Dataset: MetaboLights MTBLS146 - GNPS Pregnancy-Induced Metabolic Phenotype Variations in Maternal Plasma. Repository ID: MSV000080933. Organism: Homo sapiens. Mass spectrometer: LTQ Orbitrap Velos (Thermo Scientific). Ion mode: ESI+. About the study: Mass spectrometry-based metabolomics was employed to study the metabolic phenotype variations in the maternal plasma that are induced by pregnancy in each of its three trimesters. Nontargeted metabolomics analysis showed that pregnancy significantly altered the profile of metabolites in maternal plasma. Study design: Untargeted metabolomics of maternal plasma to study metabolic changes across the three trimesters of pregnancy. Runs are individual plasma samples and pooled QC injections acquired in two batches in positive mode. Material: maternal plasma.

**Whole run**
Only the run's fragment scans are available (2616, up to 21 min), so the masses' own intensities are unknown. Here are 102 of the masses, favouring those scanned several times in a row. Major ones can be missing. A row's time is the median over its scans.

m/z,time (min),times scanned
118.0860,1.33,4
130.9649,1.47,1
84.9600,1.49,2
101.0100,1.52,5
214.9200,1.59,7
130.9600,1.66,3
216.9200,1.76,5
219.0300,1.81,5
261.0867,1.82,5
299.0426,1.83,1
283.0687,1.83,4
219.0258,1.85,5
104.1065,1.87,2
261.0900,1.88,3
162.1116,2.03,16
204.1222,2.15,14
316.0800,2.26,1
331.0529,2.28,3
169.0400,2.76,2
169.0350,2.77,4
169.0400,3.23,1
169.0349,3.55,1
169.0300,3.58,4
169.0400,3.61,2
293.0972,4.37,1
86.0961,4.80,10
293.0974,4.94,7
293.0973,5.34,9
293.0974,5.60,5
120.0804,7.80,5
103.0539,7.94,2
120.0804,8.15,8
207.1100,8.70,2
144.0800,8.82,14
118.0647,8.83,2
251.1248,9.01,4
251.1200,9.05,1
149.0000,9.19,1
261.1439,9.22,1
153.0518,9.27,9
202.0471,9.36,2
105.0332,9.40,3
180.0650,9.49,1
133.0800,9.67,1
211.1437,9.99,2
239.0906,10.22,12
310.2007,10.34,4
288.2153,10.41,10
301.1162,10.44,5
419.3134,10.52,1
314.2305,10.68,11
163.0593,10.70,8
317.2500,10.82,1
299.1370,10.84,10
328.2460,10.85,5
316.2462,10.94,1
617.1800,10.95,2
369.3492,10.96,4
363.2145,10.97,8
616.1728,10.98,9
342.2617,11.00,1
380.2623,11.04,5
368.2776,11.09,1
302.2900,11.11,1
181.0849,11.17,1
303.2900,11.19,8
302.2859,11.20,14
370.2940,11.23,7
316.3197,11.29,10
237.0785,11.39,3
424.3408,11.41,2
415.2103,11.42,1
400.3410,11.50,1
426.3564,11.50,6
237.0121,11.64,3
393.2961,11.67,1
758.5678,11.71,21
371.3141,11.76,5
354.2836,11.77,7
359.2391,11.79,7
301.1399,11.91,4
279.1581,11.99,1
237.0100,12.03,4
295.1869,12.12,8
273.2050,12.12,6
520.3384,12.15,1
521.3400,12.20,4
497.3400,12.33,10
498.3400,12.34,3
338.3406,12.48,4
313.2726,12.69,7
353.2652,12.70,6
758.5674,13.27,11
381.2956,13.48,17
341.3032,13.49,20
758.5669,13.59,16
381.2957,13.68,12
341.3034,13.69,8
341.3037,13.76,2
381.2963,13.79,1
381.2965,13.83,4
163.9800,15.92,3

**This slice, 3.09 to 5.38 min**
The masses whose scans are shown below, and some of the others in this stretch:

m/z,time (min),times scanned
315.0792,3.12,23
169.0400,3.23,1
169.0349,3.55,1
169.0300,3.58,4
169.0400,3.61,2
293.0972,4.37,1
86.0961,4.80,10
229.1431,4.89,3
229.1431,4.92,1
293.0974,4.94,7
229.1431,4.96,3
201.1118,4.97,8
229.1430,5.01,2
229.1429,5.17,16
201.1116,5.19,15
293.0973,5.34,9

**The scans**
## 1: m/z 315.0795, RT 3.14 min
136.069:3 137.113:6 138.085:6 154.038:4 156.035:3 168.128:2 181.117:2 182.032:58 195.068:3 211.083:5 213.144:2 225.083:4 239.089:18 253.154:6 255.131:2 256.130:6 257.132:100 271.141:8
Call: Tentative composition C10H16N2NaO8+. A better scan would help confirm this. Much of the strong signal is not assigned to this ion.

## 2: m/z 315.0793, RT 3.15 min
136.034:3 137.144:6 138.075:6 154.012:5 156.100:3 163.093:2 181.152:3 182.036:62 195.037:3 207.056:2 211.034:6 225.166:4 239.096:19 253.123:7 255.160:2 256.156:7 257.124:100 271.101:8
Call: Tentative composition C10H16N2NaO8+. A better scan would help confirm this. Much of the strong signal is not assigned to this ion.

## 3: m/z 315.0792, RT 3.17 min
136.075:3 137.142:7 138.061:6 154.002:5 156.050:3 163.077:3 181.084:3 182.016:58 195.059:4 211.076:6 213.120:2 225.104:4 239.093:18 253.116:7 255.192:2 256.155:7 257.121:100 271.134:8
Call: Tentative composition C10H16N2NaO8+. A better scan would help confirm this. Much of the strong signal is not assigned to this ion.

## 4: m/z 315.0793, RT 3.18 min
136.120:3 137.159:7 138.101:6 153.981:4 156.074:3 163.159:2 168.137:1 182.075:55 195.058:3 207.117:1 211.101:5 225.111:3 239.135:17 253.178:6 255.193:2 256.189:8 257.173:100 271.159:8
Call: Tentative composition C10H16N2NaO8+. A better scan would help confirm this. Much of the strong signal is not assigned to this ion.

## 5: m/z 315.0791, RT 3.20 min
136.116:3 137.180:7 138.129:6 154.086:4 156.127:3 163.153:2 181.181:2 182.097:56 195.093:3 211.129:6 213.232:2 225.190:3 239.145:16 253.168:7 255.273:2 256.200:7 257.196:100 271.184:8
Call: Tentative composition C10H16N2NaO8+. A better scan would help confirm this. Much of the strong signal is not assigned to this ion.

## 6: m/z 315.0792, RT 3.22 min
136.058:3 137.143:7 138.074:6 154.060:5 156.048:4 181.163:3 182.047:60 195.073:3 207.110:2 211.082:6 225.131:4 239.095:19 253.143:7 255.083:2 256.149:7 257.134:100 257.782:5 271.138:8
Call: Tentative composition C10H16N2NaO8+. Much of the strong signal is not assigned to this ion.

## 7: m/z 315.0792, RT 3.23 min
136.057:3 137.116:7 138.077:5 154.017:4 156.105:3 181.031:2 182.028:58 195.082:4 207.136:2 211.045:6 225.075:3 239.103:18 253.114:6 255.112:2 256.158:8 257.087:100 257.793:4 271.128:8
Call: Likely EDTA, O=C(O)CN(CCN(CC(=O)O)CC(=O)O)CC(=O)O (C10H16N2O8, [M+Na]+). A better scan would help confirm this. (p = 0.82).
Assigned peaks:
  211.045: C6H11O8+
  182.028: C4H8NO7+
  138.077: C4H12NO4+
Candidates for C10H16N2O8 [M+Na]+, with the chance of each:
  EDTA, O=C(O)CN(CCN(CC(=O)O)CC(=O)O)CC(=O)O, p=0.82
  none of these, p=0.18

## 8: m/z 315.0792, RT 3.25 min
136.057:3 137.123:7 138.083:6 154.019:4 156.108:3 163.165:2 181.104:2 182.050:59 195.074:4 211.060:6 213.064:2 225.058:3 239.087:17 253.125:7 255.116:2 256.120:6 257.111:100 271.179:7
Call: Composition C10H16N2NaO8+; not identified further. A better scan would help confirm this. Much of the strong signal is not assigned to this ion.

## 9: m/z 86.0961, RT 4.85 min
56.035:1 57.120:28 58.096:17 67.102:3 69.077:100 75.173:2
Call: Tentative composition C5H12N+. A better scan would help confirm this. Much of the strong signal is not assigned to this ion.

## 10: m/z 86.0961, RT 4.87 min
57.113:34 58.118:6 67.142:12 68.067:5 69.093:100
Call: Tentative composition C5H12N+. A better scan would help confirm this. Much of the strong signal is not assigned to this ion.

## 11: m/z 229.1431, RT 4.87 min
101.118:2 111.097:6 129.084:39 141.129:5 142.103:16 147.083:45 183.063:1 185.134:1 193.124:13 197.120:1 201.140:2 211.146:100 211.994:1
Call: Tentative composition C12H21O4+. A better scan would help confirm this. Much of the strong signal is not assigned to this ion.

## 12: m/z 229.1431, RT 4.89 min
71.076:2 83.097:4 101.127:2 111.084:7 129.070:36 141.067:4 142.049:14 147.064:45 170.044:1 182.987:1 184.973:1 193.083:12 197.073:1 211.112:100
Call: Composition C12H21O4+; not identified further. A better scan would help confirm this. Much of the strong signal is not assigned to this ion.

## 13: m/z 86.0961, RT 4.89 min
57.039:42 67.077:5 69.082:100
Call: Composition C5H12N+; not identified further. A better scan would help confirm this. Much of the strong signal is not assigned to this ion.

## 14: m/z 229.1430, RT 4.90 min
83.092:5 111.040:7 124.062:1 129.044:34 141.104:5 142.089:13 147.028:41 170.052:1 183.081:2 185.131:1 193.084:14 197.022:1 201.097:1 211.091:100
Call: Tentative composition C12H21O4+. A better scan would help confirm this. Much of the strong signal is not assigned to this ion.

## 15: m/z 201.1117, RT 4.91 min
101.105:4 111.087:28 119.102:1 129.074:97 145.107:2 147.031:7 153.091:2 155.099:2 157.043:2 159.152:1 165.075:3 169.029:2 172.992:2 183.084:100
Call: Tentative composition C10H17O4+. A better scan would help confirm this. Much of the strong signal is not assigned to this ion.

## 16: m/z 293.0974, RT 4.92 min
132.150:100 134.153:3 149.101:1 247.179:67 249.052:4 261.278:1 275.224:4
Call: Tentative composition C10H17N2O8+. This ion alone may not settle the call. Much of the strong signal is not assigned to this ion.

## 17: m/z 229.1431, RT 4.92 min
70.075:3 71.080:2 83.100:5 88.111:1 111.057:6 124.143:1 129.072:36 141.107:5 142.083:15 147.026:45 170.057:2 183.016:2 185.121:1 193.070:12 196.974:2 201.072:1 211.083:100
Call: Composition C12H21O4+; not identified further. A better scan would help confirm this. Much of the strong signal is not assigned to this ion.

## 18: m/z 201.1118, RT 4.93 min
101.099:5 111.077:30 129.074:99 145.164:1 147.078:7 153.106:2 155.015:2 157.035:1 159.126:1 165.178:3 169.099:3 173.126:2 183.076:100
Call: Tentative composition C10H17O4+. A better scan would help confirm this. Much of the strong signal is not assigned to this ion.

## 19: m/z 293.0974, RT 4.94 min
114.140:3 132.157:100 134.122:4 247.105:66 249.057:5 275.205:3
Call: Tentative composition C10H17N2O8+. This ion alone may not settle the call. Much of the strong signal is not assigned to this ion.

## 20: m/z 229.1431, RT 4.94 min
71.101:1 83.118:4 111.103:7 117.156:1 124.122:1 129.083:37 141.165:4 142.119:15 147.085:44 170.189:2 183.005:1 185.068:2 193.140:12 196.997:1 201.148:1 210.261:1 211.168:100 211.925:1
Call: Tentative composition C12H21O4+. A better scan would help confirm this. Much of the strong signal is not assigned to this ion.

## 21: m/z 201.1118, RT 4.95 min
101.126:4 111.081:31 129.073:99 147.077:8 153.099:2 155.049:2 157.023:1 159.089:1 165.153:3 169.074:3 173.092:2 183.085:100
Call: Tentative composition C10H17O4+. A better scan would help confirm this. Much of the strong signal is not assigned to this ion.

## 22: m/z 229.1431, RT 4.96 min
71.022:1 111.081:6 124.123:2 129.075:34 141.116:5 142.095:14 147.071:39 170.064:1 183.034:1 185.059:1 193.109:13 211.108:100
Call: Tentative composition C12H21O4+. A better scan would help confirm this. Much of the strong signal is not assigned to this ion.

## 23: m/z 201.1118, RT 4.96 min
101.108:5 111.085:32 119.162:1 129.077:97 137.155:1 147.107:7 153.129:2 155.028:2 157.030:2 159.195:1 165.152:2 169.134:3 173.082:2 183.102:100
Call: Tentative composition C10H17O4+. A better scan would help confirm this. Much of the strong signal is not assigned to this ion.

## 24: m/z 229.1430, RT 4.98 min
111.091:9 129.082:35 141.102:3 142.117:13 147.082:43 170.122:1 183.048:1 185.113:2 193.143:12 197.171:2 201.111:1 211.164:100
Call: Tentative composition C12H21O4+. A better scan would help confirm this. Much of the strong signal is not assigned to this ion.

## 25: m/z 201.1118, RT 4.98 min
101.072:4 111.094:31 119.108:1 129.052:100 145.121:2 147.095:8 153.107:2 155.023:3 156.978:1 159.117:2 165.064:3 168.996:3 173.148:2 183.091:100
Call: Tentative composition C10H17O4+. A better scan would help confirm this. Much of the strong signal is not assigned to this ion.

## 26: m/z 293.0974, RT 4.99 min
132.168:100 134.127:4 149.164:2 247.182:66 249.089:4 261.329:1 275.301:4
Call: Tentative composition C10H17N2O8+. This ion alone may not settle the call. Much of the strong signal is not assigned to this ion.

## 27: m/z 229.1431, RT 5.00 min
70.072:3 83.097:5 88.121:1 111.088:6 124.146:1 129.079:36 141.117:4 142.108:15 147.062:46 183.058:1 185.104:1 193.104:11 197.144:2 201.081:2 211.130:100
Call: Ion C12H21O4+, likely [M+H]+ of C12H20O4; structure open. Much of the strong signal is not assigned to this ion.

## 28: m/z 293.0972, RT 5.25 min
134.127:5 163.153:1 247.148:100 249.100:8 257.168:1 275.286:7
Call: Tentative composition C10H17N2O8+. This ion alone may not settle the call. Much of the strong signal is not assigned to this ion.

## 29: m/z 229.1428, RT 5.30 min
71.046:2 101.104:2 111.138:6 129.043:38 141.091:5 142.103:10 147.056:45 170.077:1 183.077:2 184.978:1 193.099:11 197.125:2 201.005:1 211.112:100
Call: Composition C12H21O4+; not identified further. A better scan would help confirm this. Much of the strong signal is not assigned to this ion.

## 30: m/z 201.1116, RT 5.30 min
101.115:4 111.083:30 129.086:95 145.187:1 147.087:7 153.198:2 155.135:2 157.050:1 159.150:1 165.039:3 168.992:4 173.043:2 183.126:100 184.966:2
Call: Tentative composition C10H17O4+. A better scan would help confirm this. Much of the strong signal is not assigned to this ion.

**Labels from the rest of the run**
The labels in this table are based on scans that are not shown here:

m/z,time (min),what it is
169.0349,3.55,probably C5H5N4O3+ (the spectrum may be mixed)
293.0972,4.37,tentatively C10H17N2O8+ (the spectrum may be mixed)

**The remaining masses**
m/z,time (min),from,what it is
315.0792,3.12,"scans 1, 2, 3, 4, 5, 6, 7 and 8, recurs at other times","likely EDTA, C10H16N2O8 [M+Na]+, usually a lab contaminant (perhaps background, or a peak's tail)"
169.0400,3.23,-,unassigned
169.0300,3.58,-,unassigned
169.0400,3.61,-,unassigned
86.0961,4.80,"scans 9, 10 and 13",tentatively C5H12N+ (the spectrum may be mixed)
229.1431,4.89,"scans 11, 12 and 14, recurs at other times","tentatively C12H21O4+ (the spectrum may be mixed) (perhaps background, or a peak's tail)"
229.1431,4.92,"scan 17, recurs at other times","probably C12H21O4+ (the spectrum may be mixed) (perhaps background, or a peak's tail)"
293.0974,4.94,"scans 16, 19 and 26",tentatively C10H17N2O8+ (the spectrum may be mixed)
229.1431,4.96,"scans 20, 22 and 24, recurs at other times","tentatively C12H21O4+ (the spectrum may be mixed) (perhaps background, or a peak's tail)"
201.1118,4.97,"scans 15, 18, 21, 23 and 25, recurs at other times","tentatively C10H17O4+ (the spectrum may be mixed) (perhaps background, or a peak's tail)"
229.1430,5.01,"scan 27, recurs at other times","probably C12H20O4 [M+H]+ (the spectrum may be mixed) (perhaps background, or a peak's tail)"
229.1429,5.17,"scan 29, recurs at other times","probably C12H21O4+ (the spectrum may be mixed) (perhaps background, or a peak's tail)"
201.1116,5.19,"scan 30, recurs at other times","tentatively C10H17O4+ (the spectrum may be mixed) (perhaps background, or a peak's tail)"
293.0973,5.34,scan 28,tentatively C10H17N2O8+ (the spectrum may be mixed)